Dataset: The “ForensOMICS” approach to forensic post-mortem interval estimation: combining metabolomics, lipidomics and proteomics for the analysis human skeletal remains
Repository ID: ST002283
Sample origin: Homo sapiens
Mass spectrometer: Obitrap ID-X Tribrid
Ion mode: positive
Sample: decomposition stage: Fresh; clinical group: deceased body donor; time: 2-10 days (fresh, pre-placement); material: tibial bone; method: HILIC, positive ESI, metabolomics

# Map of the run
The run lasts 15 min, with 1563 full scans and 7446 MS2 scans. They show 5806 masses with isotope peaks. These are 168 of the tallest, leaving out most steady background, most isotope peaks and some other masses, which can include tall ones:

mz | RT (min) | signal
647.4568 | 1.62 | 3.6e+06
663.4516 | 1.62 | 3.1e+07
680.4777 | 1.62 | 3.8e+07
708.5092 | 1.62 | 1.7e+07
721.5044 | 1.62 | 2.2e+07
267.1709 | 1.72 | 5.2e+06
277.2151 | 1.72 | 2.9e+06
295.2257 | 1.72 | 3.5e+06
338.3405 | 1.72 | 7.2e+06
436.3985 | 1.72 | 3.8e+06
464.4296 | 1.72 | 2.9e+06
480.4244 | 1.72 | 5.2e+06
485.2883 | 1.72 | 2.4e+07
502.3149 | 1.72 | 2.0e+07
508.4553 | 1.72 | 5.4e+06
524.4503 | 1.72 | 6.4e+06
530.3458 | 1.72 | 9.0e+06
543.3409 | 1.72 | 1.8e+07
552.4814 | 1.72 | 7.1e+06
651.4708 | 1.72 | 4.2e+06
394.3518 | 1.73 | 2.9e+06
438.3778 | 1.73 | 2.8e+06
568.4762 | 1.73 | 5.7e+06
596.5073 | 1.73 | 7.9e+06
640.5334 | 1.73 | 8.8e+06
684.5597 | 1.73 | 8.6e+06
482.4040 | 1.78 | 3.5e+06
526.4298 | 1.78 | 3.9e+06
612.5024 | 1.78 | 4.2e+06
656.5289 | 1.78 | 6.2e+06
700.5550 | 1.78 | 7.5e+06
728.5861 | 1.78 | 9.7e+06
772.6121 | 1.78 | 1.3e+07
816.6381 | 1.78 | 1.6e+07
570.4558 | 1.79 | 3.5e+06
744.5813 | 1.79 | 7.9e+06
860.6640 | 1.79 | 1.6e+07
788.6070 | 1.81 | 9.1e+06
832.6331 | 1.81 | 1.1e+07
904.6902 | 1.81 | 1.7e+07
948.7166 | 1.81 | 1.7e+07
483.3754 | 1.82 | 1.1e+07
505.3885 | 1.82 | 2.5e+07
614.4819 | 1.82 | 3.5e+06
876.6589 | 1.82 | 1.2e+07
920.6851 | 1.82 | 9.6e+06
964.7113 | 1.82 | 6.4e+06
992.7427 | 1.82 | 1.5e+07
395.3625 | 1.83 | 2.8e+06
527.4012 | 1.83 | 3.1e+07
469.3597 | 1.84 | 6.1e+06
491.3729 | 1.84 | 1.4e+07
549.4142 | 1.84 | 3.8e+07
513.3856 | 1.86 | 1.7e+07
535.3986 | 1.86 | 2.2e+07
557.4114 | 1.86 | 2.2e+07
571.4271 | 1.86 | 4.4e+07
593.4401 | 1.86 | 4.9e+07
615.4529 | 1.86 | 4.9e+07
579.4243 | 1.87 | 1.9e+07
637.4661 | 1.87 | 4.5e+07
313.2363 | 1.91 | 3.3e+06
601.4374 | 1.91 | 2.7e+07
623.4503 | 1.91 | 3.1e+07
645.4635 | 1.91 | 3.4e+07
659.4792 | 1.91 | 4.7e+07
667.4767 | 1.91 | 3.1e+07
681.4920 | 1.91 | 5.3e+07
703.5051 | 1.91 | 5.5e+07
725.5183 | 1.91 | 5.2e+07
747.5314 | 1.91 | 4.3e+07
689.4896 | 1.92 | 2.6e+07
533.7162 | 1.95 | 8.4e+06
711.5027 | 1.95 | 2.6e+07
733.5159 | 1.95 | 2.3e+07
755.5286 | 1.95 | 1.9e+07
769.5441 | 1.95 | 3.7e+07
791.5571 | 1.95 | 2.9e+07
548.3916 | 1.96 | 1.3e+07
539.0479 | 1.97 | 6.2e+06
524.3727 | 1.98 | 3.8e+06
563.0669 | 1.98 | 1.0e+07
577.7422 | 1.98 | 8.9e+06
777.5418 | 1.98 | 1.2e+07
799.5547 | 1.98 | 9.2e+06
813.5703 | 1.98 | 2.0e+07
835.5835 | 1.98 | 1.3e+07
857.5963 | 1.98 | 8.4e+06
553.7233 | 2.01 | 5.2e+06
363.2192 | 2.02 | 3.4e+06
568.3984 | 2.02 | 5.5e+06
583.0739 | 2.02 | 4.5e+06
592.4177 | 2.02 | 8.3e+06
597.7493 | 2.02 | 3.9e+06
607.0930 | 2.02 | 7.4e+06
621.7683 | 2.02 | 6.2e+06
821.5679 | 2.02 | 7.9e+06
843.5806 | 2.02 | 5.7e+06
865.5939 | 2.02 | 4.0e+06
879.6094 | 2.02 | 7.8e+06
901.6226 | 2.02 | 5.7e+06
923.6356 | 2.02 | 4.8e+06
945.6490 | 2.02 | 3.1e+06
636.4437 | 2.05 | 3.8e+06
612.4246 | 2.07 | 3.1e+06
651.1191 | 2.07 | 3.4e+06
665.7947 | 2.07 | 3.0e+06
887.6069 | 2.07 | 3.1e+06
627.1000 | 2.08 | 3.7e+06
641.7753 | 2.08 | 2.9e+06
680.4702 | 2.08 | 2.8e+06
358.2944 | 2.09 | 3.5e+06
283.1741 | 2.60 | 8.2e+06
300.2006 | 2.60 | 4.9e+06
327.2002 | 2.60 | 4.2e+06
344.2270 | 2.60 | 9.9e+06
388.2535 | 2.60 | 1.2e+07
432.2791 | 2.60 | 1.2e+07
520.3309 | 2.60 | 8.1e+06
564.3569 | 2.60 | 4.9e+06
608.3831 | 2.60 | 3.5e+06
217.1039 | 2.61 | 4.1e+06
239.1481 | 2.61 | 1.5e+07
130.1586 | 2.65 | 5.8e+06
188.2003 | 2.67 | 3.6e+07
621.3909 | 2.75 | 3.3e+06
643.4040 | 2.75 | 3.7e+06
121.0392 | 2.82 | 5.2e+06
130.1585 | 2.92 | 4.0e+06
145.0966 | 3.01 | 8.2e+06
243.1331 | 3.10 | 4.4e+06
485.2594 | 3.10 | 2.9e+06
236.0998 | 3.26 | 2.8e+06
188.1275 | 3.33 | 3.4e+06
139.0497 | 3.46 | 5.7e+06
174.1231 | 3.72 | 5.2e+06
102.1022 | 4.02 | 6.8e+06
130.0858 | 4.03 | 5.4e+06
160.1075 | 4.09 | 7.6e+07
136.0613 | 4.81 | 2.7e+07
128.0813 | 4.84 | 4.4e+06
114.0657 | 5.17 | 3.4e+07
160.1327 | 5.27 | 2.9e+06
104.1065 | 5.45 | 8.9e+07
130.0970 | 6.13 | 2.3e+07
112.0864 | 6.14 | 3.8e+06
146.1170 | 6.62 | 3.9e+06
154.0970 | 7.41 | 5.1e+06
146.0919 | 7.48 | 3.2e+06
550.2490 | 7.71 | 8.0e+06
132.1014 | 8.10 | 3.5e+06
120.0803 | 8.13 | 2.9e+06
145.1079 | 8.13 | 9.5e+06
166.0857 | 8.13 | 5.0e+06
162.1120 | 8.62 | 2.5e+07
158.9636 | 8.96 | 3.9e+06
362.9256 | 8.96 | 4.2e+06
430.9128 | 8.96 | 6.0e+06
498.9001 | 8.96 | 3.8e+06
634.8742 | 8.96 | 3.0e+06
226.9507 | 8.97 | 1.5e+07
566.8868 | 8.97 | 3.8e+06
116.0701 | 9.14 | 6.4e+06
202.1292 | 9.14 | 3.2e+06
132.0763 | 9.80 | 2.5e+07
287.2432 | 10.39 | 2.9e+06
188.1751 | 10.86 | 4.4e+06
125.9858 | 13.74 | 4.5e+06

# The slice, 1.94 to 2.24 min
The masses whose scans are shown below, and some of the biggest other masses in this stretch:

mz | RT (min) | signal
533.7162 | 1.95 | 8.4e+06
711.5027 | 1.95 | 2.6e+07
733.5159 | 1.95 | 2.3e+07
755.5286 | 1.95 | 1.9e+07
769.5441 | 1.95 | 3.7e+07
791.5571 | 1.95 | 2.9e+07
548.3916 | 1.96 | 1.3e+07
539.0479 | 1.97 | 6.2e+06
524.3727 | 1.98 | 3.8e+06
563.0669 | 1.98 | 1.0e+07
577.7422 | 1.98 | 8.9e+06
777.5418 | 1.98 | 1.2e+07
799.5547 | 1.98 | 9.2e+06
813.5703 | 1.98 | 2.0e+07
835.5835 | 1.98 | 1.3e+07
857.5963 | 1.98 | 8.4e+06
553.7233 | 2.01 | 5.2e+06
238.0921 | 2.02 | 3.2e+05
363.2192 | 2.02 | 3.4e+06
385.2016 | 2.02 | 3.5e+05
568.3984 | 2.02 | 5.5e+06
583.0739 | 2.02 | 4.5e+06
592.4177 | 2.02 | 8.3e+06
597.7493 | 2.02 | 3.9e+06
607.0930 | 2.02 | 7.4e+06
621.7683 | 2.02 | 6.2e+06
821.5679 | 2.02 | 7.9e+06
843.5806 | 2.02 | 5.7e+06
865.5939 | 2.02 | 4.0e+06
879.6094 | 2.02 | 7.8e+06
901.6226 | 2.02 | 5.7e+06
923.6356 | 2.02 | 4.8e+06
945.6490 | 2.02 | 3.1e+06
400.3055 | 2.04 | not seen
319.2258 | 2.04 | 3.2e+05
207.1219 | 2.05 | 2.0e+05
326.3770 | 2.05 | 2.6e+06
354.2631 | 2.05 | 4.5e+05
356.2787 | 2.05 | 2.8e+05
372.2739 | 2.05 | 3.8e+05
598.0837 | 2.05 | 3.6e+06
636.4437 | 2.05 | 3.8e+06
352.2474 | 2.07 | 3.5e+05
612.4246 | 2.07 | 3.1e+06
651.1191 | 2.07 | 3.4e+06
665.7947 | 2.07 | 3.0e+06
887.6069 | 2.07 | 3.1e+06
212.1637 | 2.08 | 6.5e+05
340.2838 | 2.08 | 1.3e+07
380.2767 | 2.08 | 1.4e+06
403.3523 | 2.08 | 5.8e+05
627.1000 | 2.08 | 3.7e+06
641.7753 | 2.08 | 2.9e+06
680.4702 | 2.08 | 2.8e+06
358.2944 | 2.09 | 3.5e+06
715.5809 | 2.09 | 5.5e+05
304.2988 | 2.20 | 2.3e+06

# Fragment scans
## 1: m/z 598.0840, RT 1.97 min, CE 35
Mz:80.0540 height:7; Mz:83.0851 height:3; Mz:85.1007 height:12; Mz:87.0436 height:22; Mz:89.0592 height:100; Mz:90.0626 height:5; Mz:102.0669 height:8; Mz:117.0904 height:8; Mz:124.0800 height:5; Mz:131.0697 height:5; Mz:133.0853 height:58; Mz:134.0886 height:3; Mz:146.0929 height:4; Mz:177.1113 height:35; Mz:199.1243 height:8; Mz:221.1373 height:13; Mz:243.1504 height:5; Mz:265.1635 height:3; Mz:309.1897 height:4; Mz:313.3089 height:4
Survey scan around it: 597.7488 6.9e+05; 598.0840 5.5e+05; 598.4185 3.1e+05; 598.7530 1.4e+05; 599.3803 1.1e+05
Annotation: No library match. No confident formula. The spectrum may be mixed.

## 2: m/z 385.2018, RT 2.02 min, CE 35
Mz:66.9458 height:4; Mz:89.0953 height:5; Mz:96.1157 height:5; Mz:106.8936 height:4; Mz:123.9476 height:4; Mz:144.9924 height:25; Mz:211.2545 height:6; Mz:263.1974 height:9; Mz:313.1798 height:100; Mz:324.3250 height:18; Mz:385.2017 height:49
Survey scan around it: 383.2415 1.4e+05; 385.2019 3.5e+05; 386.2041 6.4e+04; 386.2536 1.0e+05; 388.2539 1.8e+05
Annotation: Ion formula probably C18H34NaO5S+.
Candidates for C18H34O5S [M+Na]+, with the chance of each: CCCCCCCCCCCCOC(=O)CCS(=O)CCC(=O)O (in silico) 13% | other 87%
Fragment ions: m/z 385.2017 precursor | m/z 313.1798 C15H30NaO3S+ (C3H4O2 lost) | m/z 263.1974 C15H28NaO2+ | m/z 144.9924 C3H6NaO3S+ | m/z 89.0953 C5H13O+

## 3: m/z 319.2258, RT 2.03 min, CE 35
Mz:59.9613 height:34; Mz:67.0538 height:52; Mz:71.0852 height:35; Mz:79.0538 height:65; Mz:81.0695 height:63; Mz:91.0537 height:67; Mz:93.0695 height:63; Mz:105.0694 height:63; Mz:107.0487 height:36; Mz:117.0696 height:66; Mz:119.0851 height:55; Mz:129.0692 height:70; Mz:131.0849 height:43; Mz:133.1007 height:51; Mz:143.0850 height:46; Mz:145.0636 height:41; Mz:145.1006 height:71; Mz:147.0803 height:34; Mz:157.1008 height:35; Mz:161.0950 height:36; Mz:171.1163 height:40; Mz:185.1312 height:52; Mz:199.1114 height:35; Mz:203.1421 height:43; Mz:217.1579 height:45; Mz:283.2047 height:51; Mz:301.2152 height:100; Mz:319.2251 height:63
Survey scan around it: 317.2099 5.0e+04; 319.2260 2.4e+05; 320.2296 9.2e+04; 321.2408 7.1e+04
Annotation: The ion is C20H31O3+.
Fragment ions: m/z 319.2251 precursor | m/z 301.2152 C20H29O2+ (H2O lost) | m/z 283.2047 C20H27O+ (2 H2O lost) | m/z 217.1579 C15H21O+ | m/z 203.1421 C14H19O+ | m/z 185.1312 C14H17+ | m/z 171.1163 C13H15+ | m/z 161.0950 C11H13O+ | m/z 157.1008 C12H13+ | m/z 147.0803 C10H11O+ | m/z 145.1006 C11H13+ | m/z 145.0636 C10H9O+ | m/z 143.0850 C11H11+ | m/z 133.1007 C10H13+ | m/z 131.0849 C10H11+ | m/z 129.0692 C10H9+ | m/z 119.0851 C9H11+ | m/z 117.0696 C9H9+ | m/z 107.0487 C7H7O+ | m/z 105.0694 C8H9+ | m/z 93.0695 C7H9+ | m/z 91.0537 C7H7+ | m/z 81.0695 C6H9+ | m/z 79.0538 C6H7+ | m/z 71.0852 C5H11+ | m/z 67.0538 C5H7+

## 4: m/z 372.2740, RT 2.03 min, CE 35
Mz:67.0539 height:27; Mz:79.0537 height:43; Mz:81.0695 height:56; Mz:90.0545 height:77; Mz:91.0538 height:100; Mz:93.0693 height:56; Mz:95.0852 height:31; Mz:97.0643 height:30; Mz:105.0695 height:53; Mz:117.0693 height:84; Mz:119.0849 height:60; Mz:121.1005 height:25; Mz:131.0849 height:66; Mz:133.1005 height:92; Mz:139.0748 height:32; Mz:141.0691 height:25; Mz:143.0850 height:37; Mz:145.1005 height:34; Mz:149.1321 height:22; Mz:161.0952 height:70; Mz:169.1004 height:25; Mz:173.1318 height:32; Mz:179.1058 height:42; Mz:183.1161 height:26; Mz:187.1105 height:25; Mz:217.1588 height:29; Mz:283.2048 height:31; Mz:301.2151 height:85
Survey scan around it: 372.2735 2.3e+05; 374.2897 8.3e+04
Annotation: The ion is C20H38NO5+. Likely class: Fatty Acyls.
Fragment ions: m/z 301.2151 C20H29O2+ | m/z 283.2048 C20H27O+ | m/z 187.1105 C13H15O+ | m/z 183.1161 C14H15+ | m/z 179.1058 C11H15O2+ | m/z 173.1318 C13H17+ | m/z 169.1004 C13H13+ | m/z 161.0952 C11H13O+ | m/z 149.1321 C11H17+ | m/z 145.1005 C11H13+ | m/z 143.0850 C11H11+ | m/z 141.0691 C11H9+ | m/z 139.0748 C8H11O2+ | m/z 133.1005 C10H13+ | m/z 131.0849 C10H11+ | m/z 121.1005 C9H13+ | m/z 119.0849 C9H11+ | m/z 117.0693 C9H9+ | m/z 105.0695 C8H9+ | m/z 97.0643 C6H9O+ | m/z 95.0852 C7H11+ | m/z 93.0693 C7H9+ | m/z 91.0538 C7H7+ | m/z 81.0695 C6H9+ | m/z 79.0537 C6H7+ | m/z 67.0539 C5H7+

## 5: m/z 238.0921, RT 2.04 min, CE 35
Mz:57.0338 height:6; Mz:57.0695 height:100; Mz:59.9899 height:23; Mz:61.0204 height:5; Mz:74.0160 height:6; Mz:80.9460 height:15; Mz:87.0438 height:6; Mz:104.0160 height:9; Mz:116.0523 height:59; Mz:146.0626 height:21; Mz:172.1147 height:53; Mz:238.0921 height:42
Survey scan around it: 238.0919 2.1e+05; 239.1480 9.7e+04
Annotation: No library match. Ranked ion formulas (unconfirmed): C9H20NO2S2+ 0.83. Top candidate: [M+H]+ of C9H19NO2S2. Under C9H20NO2S2+: assigned product ions: 172.1147 C9H18NS+, 146.0626 C6H12NOS+, 116.0523 C5H10NS+, 104.0160 C3H6NOS+, 87.0438 C4H7O2+, 80.9460 HOS2+, 59.9899 CH2NS+, 57.0695 C4H9+, 57.0338 C3H5O+.

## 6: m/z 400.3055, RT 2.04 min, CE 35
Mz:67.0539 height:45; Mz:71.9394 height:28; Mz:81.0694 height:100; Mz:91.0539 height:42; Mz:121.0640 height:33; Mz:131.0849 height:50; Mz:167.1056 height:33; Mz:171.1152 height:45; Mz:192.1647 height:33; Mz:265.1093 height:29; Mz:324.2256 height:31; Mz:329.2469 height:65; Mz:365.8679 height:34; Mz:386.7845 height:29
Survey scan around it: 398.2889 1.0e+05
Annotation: Ion formula probably C22H42NO5+. This scan alone may not settle the call.
Candidates for C22H38O5 [M+NH4]+, with the chance of each: C=CC(O)(CC=CC1C(O)CC(O)C1CCCCCCC(=O)O)CCCC 10% | CCCCCC1C(O)CC(O)C1C=CC(O)CC=CCCCCCC(=O)O 5% | misoprostol, CCCCC(C)(O)CC=CC1C(O)CC(=O)C1CCCCCCC(=O)OC 4% | 14-F2-dihomo-IsoP, CCCCCC=CCC(O)C=CC1C(O)CC(O)C1CCCCCC(=O)O 4% | 17(R)-17-F2t-dihomo-IsoP, CCCCCC(O)C=CC1C(O)CC(O)C1CC=CCCCCCC(=O)O 4% | other 73%
Fragment ions: m/z 329.2469 C22H33O2+ | m/z 171.1152 C13H15+ | m/z 167.1056 C10H15O2+ | m/z 131.0849 C10H11+ | m/z 121.0640 C8H9O+ | m/z 91.0539 C7H7+ | m/z 81.0694 C6H9+ | m/z 67.0539 C5H7+

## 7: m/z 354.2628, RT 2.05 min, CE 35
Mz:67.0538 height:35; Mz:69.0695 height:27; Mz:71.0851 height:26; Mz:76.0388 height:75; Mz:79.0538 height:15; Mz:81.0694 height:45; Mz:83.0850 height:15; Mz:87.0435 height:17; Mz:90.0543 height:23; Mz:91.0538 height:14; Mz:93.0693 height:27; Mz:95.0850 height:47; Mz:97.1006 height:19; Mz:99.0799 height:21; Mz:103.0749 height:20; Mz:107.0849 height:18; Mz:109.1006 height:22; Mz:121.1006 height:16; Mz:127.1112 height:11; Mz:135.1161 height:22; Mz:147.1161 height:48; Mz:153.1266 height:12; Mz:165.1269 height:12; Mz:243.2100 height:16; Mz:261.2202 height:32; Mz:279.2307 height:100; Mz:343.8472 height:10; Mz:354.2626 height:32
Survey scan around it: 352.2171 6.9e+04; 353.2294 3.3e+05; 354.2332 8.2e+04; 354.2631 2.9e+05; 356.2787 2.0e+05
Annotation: Tentatively the lipid FA 18:2;O amide of glycine (C20H35NO4, [M+H]+).
Fragment ions: m/z 354.2626 precursor | m/z 279.2307 C18H31O2+ (C2H5NO2 lost) | m/z 261.2202 C18H29O+ (C2H7NO3 lost) | m/z 243.2100 C18H27+ | m/z 165.1269 C11H17O+ | m/z 153.1266 C10H17O+ | m/z 147.1161 C11H15+ | m/z 135.1161 C10H15+ | m/z 127.1112 C8H15O+ | m/z 121.1006 C9H13+ | m/z 109.1006 C8H13+ | m/z 107.0849 C8H11+ | m/z 103.0749 C5H11O2+ | m/z 99.0799 C6H11O+ | m/z 97.1006 C7H13+ | m/z 95.0850 C7H11+ | m/z 93.0693 C7H9+ | m/z 91.0538 C7H7+ | m/z 90.0543 C3H8NO2+ | m/z 87.0435 C4H7O2+ | m/z 83.0850 C6H11+ | m/z 81.0694 C6H9+ | m/z 79.0538 C6H7+ | m/z 76.0388 C2H6NO2+ | m/z 71.0851 C5H11+ | m/z 69.0695 C5H9+ | m/z 67.0538 C5H7+

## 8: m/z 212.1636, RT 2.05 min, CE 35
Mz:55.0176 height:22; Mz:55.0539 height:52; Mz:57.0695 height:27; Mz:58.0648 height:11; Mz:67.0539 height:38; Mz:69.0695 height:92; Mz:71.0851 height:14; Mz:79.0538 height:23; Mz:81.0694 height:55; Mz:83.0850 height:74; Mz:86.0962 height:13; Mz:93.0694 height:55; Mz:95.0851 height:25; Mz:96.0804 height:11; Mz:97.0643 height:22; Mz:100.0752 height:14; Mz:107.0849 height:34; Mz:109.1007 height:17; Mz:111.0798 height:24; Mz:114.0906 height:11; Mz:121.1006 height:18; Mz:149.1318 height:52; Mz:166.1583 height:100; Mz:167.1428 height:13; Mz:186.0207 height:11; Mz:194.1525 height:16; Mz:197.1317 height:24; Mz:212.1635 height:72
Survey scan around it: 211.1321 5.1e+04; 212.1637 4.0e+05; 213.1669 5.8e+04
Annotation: The ion is C12H22NO2+. This scan alone may not settle the call.
Fragment ions: m/z 212.1635 precursor | m/z 194.1525 C12H20NO+ (H2O lost) | m/z 167.1428 C11H19O+ (CH3NO lost) | m/z 166.1583 C11H20N+ (CH2O2 lost) | m/z 149.1318 C11H17+ (CH5NO2 lost) | m/z 121.1006 C9H13+ (C3H9NO2 lost) | m/z 114.0906 C6H12NO+ (C6H10O lost) | m/z 111.0798 C7H11O+ | m/z 109.1007 C8H13+ | m/z 107.0849 C8H11+ | m/z 100.0752 C5H10NO+ | m/z 97.0643 C6H9O+ | m/z 96.0804 C6H10N+ | m/z 95.0851 C7H11+ | m/z 93.0694 C7H9+ | m/z 86.0962 C5H12N+ | m/z 83.0850 C6H11+ | m/z 81.0694 C6H9+ | m/z 79.0538 C6H7+ | m/z 71.0851 C5H11+ | m/z 69.0695 C5H9+ | m/z 67.0539 C5H7+ | m/z 58.0648 C3H8N+ | m/z 57.0695 C4H9+ | m/z 55.0539 C4H7+ | m/z 55.0176 C3H3O+

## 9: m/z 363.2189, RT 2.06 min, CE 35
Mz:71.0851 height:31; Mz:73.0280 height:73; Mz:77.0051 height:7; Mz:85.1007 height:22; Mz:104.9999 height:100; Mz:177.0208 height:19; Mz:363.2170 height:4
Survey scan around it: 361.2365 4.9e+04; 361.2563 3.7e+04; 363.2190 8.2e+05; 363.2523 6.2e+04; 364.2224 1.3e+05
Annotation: Ion formula probably C18H35O5S+. This scan alone may not settle the call.
Candidates for C18H34O5S [M+H]+, with the chance of each: CCCCCCCCCCCCOC(=O)CCS(=O)CCC(=O)O (in silico) 12% | other 88%
Fragment ions: m/z 363.2170 precursor | m/z 177.0208 C6H9O4S+ | m/z 104.9999 C3H5O2S+ | m/z 85.1007 C6H13+ | m/z 77.0051 C2H5OS+ | m/z 73.0280 C3H5O2+ | m/z 71.0851 C5H11+

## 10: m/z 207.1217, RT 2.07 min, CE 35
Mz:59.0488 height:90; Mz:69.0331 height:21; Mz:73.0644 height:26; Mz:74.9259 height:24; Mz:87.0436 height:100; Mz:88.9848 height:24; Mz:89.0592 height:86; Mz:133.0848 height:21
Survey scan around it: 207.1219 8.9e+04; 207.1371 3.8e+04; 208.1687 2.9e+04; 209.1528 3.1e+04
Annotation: Ion C9H19O5+, likely [M+H]+ of C9H18O5; structure open.
Candidates for C9H18O5 [M+H]+, with the chance of each: methyl 3-[2-(2-methoxyethoxy)ethoxy]propanoate, COCCOCCOCCC(=O)OC 6% | 2-[2-[2-(2-methoxyethoxy)ethoxy]ethoxy]acetaldehyde, COCCOCCOCCOCC=O 4% | other 90%
Fragment ions: m/z 133.0848 C6H13O3+ (C3H6O2 lost) | m/z 89.0592 C4H9O2+ | m/z 87.0436 C4H7O2+ | m/z 73.0644 C4H9O+ | m/z 69.0331 C4H5O+ | m/z 59.0488 C3H7O+

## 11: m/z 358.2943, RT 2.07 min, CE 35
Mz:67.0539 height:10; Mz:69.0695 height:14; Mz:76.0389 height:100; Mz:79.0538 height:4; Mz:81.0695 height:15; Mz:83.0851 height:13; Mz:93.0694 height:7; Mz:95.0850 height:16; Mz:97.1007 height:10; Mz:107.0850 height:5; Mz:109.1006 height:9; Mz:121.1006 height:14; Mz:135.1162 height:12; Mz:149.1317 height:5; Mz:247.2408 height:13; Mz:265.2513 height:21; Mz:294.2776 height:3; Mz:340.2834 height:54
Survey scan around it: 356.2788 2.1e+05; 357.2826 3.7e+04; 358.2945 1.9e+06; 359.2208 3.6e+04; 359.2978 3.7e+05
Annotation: The ion is C20H40NO4+. Likely class: Carboxylic acids and derivatives.
Fragment ions: m/z 340.2834 C20H38NO3+ (H2O lost) | m/z 265.2513 C18H33O+ (C2H7NO3 lost) | m/z 247.2408 C18H31+ | m/z 149.1317 C11H17+ | m/z 135.1162 C10H15+ | m/z 121.1006 C9H13+ | m/z 109.1006 C8H13+ | m/z 107.0850 C8H11+ | m/z 97.1007 C7H13+ | m/z 95.0850 C7H11+ | m/z 93.0694 C7H9+ | m/z 83.0851 C6H11+ | m/z 81.0695 C6H9+ | m/z 76.0389 C2H6NO2+ | m/z 69.0695 C5H9+ | m/z 67.0539 C5H7+

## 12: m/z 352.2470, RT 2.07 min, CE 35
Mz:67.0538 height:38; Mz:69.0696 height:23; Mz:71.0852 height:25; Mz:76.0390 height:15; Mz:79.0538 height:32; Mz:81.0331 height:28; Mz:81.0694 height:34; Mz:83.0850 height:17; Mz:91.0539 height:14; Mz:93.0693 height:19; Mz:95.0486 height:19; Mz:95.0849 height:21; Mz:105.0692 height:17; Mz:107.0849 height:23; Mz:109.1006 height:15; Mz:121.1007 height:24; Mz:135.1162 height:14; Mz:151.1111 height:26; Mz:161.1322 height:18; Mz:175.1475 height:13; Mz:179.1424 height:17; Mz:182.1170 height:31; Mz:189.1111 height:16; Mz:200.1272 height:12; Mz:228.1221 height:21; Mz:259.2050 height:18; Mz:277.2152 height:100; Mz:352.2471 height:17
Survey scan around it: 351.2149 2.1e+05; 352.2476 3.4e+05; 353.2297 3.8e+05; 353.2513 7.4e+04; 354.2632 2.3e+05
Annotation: The ion is C20H34NO4+. Likely class: Carboxylic acids and derivatives.
Fragment ions: m/z 352.2471 precursor | m/z 277.2152 C18H29O2+ (C2H5NO2 lost) | m/z 259.2050 C18H27O+ (C2H7NO3 lost) | m/z 228.1221 C11H18NO4+ | m/z 200.1272 C10H18NO3+ | m/z 189.1111 C9H17O4+ | m/z 182.1170 C10H16NO2+ | m/z 179.1424 C12H19O+ | m/z 175.1475 C13H19+ | m/z 161.1322 C12H17+ | m/z 151.1111 C10H15O+ | m/z 135.1162 C10H15+ | m/z 121.1007 C9H13+ | m/z 109.1006 C8H13+ | m/z 107.0849 C8H11+ | m/z 105.0692 C8H9+ | m/z 95.0849 C7H11+ | m/z 95.0486 C6H7O+ | m/z 93.0693 C7H9+ | m/z 91.0539 C7H7+ | m/z 83.0850 C6H11+ | m/z 81.0694 C6H9+ | m/z 81.0331 C5H5O+ | m/z 79.0538 C6H7+ | m/z 76.0390 C2H6NO2+ | m/z 71.0852 C5H11+ | m/z 69.0696 C5H9+ | m/z 67.0538 C5H7+

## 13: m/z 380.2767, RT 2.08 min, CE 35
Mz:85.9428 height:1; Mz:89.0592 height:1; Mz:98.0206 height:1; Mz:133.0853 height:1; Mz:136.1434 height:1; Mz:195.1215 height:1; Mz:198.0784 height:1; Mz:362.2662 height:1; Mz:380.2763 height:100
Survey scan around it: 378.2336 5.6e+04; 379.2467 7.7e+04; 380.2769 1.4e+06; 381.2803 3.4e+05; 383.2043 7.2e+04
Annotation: Ion C20H39NNaO4+, likely [M+Na]+ of C20H39NO4; structure open. Likely class: Carboxylic acids and derivatives.
Fragment ions: m/z 380.2763 precursor | m/z 98.0206 C2H5NNaO2+

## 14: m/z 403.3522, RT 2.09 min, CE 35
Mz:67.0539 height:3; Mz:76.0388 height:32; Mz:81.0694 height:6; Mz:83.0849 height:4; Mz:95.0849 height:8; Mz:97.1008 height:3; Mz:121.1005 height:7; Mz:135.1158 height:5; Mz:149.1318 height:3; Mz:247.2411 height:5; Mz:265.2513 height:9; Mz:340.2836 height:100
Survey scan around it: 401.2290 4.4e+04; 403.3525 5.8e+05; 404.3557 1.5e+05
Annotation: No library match. Ranked ion formulas (unconfirmed): C22H47N2O4+ 0.85. Top candidate: [M+H]+ of C22H46N2O4. Under C22H47N2O4+: assigned product ions: 340.2836 C20H38NO3+, 135.1158 C10H15+, 121.1005 C9H13+, 95.0849 C7H11+, 81.0694 C6H9+, 76.0388 C2H6NO2+.

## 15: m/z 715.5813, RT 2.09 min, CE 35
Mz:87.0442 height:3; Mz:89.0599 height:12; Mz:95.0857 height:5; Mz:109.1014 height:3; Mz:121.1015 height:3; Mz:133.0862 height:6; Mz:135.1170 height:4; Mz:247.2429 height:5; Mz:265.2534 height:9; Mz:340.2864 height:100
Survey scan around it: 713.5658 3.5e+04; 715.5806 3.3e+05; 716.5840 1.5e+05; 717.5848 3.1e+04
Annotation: The ion is C40H79N2O8+. Another ion of the same compound would help confirm this.
Fragment ions: m/z 340.2864 C23H36N2+• | m/z 135.1170 C10H15+ | m/z 95.0857 C7H11+

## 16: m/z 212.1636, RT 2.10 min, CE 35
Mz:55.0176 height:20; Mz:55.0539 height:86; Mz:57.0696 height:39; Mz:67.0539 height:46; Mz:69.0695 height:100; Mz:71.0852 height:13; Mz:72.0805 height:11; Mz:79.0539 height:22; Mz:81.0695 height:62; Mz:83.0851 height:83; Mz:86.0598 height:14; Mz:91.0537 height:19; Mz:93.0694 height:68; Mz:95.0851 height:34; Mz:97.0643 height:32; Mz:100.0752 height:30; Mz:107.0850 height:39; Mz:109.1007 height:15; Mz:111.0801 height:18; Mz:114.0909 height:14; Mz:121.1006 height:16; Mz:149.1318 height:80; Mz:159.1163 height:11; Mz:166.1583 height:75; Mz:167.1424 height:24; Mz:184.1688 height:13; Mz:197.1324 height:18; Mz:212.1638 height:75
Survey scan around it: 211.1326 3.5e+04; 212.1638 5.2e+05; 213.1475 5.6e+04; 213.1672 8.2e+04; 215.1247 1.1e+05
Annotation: Level 3: related to the [M+H-H2O]+ ion of Dodecanedioic acid, O=C(O)CCCCCCCCCCC(=O)O, with +HN -O (-0.9840 Da). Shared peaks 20, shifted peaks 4. That gives C12H22NO2+. Suggests O replaced by NH (such as acid to amide). The link is tentative.
Fragment ions: m/z 212.1638 precursor | m/z 167.1424 C11H19O+ (CH3NO lost) | m/z 166.1583 C11H20N+ (CH2O2 lost) | m/z 159.1163 C12H15+ (2 H2O + NH3 lost) | m/z 149.1318 C11H17+ (CH5NO2 lost) | m/z 121.1006 C9H13+ (C3H9NO2 lost) | m/z 114.0909 C6H12NO+ (C6H10O lost) | m/z 111.0801 C7H11O+ | m/z 109.1007 C8H13+ | m/z 107.0850 C8H11+ | m/z 97.0643 C6H9O+ | m/z 95.0851 C7H11+ | m/z 93.0694 C7H9+ | m/z 91.0537 C7H7+ | m/z 83.0851 C6H11+ | m/z 81.0695 C6H9+ | m/z 79.0539 C6H7+ | m/z 71.0852 C5H11+ | m/z 69.0695 C5H9+ | m/z 67.0539 C5H7+ | m/z 57.0696 C4H9+ | m/z 55.0539 C4H7+

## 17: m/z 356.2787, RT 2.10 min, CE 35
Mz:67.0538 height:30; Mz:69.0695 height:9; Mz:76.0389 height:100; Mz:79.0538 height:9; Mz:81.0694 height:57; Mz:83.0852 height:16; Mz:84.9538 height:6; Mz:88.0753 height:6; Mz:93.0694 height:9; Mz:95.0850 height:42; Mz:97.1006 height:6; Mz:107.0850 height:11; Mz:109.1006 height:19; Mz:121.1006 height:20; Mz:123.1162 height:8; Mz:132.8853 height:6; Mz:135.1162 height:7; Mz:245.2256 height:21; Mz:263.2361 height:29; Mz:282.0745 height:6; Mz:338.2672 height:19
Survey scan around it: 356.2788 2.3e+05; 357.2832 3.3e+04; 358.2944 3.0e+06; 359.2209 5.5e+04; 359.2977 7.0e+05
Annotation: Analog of 3-hydroxytetradecanoyl glycine (CCCCCCCCCCCC(O)CC(=O)NCC(=O)O); mass difference +54.0470, +C4H6. 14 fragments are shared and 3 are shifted. That gives C20H37NO4 ([M+H]+). The scaffold is a hypothesis.
Fragment ions: m/z 338.2672 C20H36NO3+ (H2O lost) | m/z 263.2361 C18H31O+ (C2H7NO3 lost) | m/z 245.2256 C18H29+ | m/z 135.1162 C10H15+ | m/z 123.1162 C9H15+ | m/z 121.1006 C9H13+ | m/z 109.1006 C8H13+ | m/z 107.0850 C8H11+ | m/z 97.1006 C7H13+ | m/z 95.0850 C7H11+ | m/z 93.0694 C7H9+ | m/z 83.0852 C6H11+ | m/z 81.0694 C6H9+ | m/z 79.0538 C6H7+ | m/z 76.0389 C2H6NO2+ | m/z 69.0695 C5H9+ | m/z 67.0538 C5H7+

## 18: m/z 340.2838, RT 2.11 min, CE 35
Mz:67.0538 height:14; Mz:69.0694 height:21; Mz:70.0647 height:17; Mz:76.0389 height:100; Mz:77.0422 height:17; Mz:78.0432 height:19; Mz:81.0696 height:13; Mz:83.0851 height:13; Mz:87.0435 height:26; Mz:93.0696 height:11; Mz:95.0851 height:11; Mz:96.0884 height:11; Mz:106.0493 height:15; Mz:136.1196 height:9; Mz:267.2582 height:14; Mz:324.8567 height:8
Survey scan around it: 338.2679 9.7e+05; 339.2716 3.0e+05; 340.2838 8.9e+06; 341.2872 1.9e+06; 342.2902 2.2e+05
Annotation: Tentatively the lipid FA 18:1 amide of glycine (C20H37NO3, [M+H]+).
Fragment ions: m/z 106.0493 C3H8NO3+ | m/z 95.0851 C7H11+ | m/z 93.0696 C7H9+ | m/z 87.0435 C4H7O2+ | m/z 83.0851 C6H11+ | m/z 81.0696 C6H9+ | m/z 76.0389 C2H6NO2+ | m/z 70.0647 C4H8N+ | m/z 69.0694 C5H9+ | m/z 67.0538 C5H7+

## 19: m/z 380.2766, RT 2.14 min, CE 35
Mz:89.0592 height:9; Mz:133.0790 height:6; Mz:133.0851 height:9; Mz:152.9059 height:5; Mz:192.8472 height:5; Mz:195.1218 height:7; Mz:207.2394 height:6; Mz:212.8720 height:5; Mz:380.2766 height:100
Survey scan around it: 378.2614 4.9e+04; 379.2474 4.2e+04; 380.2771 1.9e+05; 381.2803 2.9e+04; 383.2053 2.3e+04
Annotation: The ion is C20H39NNaO4+. Another ion of the same compound would help confirm this.

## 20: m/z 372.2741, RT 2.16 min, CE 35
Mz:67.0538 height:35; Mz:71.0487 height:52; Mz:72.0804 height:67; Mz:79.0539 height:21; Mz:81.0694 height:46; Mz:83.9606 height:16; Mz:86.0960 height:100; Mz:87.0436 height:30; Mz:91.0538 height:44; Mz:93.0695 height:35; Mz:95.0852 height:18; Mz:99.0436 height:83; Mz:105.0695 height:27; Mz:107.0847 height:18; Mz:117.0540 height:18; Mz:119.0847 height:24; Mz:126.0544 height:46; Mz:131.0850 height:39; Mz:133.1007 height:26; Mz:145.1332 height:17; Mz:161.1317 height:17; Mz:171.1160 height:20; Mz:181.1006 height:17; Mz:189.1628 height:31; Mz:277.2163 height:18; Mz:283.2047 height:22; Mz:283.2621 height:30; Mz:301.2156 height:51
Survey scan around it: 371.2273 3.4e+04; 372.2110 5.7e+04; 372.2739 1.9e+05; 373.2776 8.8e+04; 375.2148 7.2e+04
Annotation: The ion is C20H38NO5+. This scan alone may not settle the call.
Fragment ions: m/z 301.2156 C20H29O2+ | m/z 283.2621 C18H35O2+ (C2H3NO3 lost) | m/z 283.2047 C20H27O+ | m/z 189.1628 C14H21+ | m/z 181.1006 C14H13+ | m/z 171.1160 C13H15+ | m/z 161.1317 C12H17+ | m/z 133.1007 C10H13+ | m/z 131.0850 C10H11+ | m/z 119.0847 C9H11+ | m/z 117.0540 C5H9O3+ | m/z 107.0847 C8H11+ | m/z 105.0695 C8H9+ | m/z 99.0436 C5H7O2+ | m/z 95.0852 C7H11+ | m/z 93.0695 C7H9+ | m/z 91.0538 C7H7+ | m/z 87.0436 C4H7O2+ | m/z 81.0694 C6H9+ | m/z 79.0539 C6H7+ | m/z 71.0487 C4H7O+ | m/z 67.0538 C5H7+

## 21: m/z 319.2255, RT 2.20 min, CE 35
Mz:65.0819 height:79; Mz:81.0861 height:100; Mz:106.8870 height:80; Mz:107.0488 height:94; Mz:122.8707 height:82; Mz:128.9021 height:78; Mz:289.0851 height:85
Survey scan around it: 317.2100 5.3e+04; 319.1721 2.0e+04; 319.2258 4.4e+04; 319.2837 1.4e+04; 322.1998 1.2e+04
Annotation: Ion formula probably C20H31O3+. Much of the strong signal is not assigned to this ion.

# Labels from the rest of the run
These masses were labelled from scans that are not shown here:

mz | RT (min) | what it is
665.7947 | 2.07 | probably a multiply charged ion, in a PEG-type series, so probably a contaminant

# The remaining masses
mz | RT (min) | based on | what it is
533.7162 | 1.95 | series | probably a PEG-type polymer or detergent, in a series 44.026 Da apart in neutral mass
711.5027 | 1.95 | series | probably a PEG-type polymer or detergent, in a series 44.026 Da apart in neutral mass
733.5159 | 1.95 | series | probably a PEG-type polymer or detergent, in a series 44.026 Da apart in neutral mass
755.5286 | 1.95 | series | probably a PEG-type polymer or detergent, in a series 44.026 Da apart in neutral mass
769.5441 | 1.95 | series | probably a PEG-type polymer or detergent, in a series 44.026 Da apart in neutral mass
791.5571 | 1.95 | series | probably a PEG-type polymer or detergent, in a series 44.026 Da apart in neutral mass
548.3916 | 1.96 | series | probably a PEG-type polymer or detergent, in a series 44.026 Da apart in neutral mass
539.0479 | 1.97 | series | probably a PEG-type polymer or detergent, in a series 44.026 Da apart in neutral mass
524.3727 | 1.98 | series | probably a PEG-type polymer or detergent, in a series 44.026 Da apart in neutral mass
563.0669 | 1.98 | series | probably a PEG-type polymer or detergent, in a series 44.026 Da apart in neutral mass
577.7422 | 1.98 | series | probably a PEG-type polymer or detergent, in a series 44.026 Da apart in neutral mass
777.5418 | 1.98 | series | probably a PEG-type polymer or detergent, in a series 44.026 Da apart in neutral mass
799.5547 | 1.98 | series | probably a PEG-type polymer or detergent, in a series 44.026 Da apart in neutral mass
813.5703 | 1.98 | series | probably a PEG-type polymer or detergent, in a series 44.026 Da apart in neutral mass
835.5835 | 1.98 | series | probably a PEG-type polymer or detergent, in a series 44.026 Da apart in neutral mass
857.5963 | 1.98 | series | probably a PEG-type polymer or detergent, in a series 44.026 Da apart in neutral mass
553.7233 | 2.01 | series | probably a PEG-type polymer or detergent, in a series 44.026 Da apart in neutral mass
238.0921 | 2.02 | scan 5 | no label
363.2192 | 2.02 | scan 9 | tentatively C18H35O5S+
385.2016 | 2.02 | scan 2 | tentatively C18H34NaO5S+
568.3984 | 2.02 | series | probably a PEG-type polymer or detergent, in a series 44.026 Da apart in neutral mass
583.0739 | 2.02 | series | probably a PEG-type polymer or detergent, in a series 44.026 Da apart in neutral mass
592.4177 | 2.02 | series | probably a PEG-type polymer or detergent, in a series 44.026 Da apart in neutral mass
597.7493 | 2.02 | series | probably a PEG-type polymer or detergent, in a series 44.026 Da apart in neutral mass
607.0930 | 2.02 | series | probably a PEG-type polymer or detergent, in a series 44.026 Da apart in neutral mass
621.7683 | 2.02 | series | probably a PEG-type polymer or detergent, in a series 44.026 Da apart in neutral mass
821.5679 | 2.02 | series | probably a PEG-type polymer or detergent, in a series 44.026 Da apart in neutral mass
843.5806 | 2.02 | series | probably a PEG-type polymer or detergent, in a series 44.026 Da apart in neutral mass
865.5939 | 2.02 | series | probably a PEG-type polymer or detergent, in a series 44.026 Da apart in neutral mass
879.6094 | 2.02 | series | probably a PEG-type polymer or detergent, in a series 44.026 Da apart in neutral mass
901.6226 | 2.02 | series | probably a PEG-type polymer or detergent, in a series 44.026 Da apart in neutral mass
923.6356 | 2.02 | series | probably a PEG-type polymer or detergent, in a series 44.026 Da apart in neutral mass
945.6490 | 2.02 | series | probably a PEG-type polymer or detergent, in a series 44.026 Da apart in neutral mass
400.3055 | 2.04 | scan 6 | tentatively C22H42NO5+ (not in the survey scan, so doubtful)
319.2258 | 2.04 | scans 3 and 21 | C20H31O3+
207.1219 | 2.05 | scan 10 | probably C9H18O5 [M+H]+
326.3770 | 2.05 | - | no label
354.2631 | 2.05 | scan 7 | tentatively FA 18:2;O amide of glycine, C20H35NO4 [M+H]+
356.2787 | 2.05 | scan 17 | probably C20H37NO4 [M+H]+, in a PEG-type series, so probably a contaminant
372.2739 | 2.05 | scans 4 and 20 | C20H38NO5+
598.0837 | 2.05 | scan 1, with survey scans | probably an isotope peak of 597.7493
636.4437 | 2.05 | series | probably a PEG-type polymer or detergent, in a series 44.026 Da apart in neutral mass
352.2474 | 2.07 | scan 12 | C20H34NO4+
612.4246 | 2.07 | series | probably a PEG-type polymer or detergent, in a series 44.026 Da apart in neutral mass
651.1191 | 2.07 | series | probably a PEG-type polymer or detergent, in a series 44.026 Da apart in neutral mass
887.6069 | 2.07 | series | probably a PEG-type polymer or detergent, in a series 44.026 Da apart in neutral mass
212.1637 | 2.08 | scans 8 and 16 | probably C12H22NO2+
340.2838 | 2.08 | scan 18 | tentatively FA 18:1 amide of glycine, C20H37NO3 [M+H]+
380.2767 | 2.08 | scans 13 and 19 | probably C20H39NO4 [M+Na]+
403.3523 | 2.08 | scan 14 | no label
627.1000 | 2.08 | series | probably a PEG-type polymer or detergent, in a series 44.026 Da apart in neutral mass
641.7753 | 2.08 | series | probably a PEG-type polymer or detergent, in a series 44.026 Da apart in neutral mass
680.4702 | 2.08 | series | probably a PEG-type polymer or detergent, in a series 44.026 Da apart in neutral mass
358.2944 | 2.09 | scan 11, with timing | probably [M+H]+ of the molecule that gives 380.2767 (C20H39NO4)
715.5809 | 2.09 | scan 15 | probably C40H79N2O8+
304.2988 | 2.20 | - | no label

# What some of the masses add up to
- At 2.08 min, 2 masses probably come from one molecule, C20H39NO4: 380.2767 [M+Na]+ and 358.2944 [M+H]+.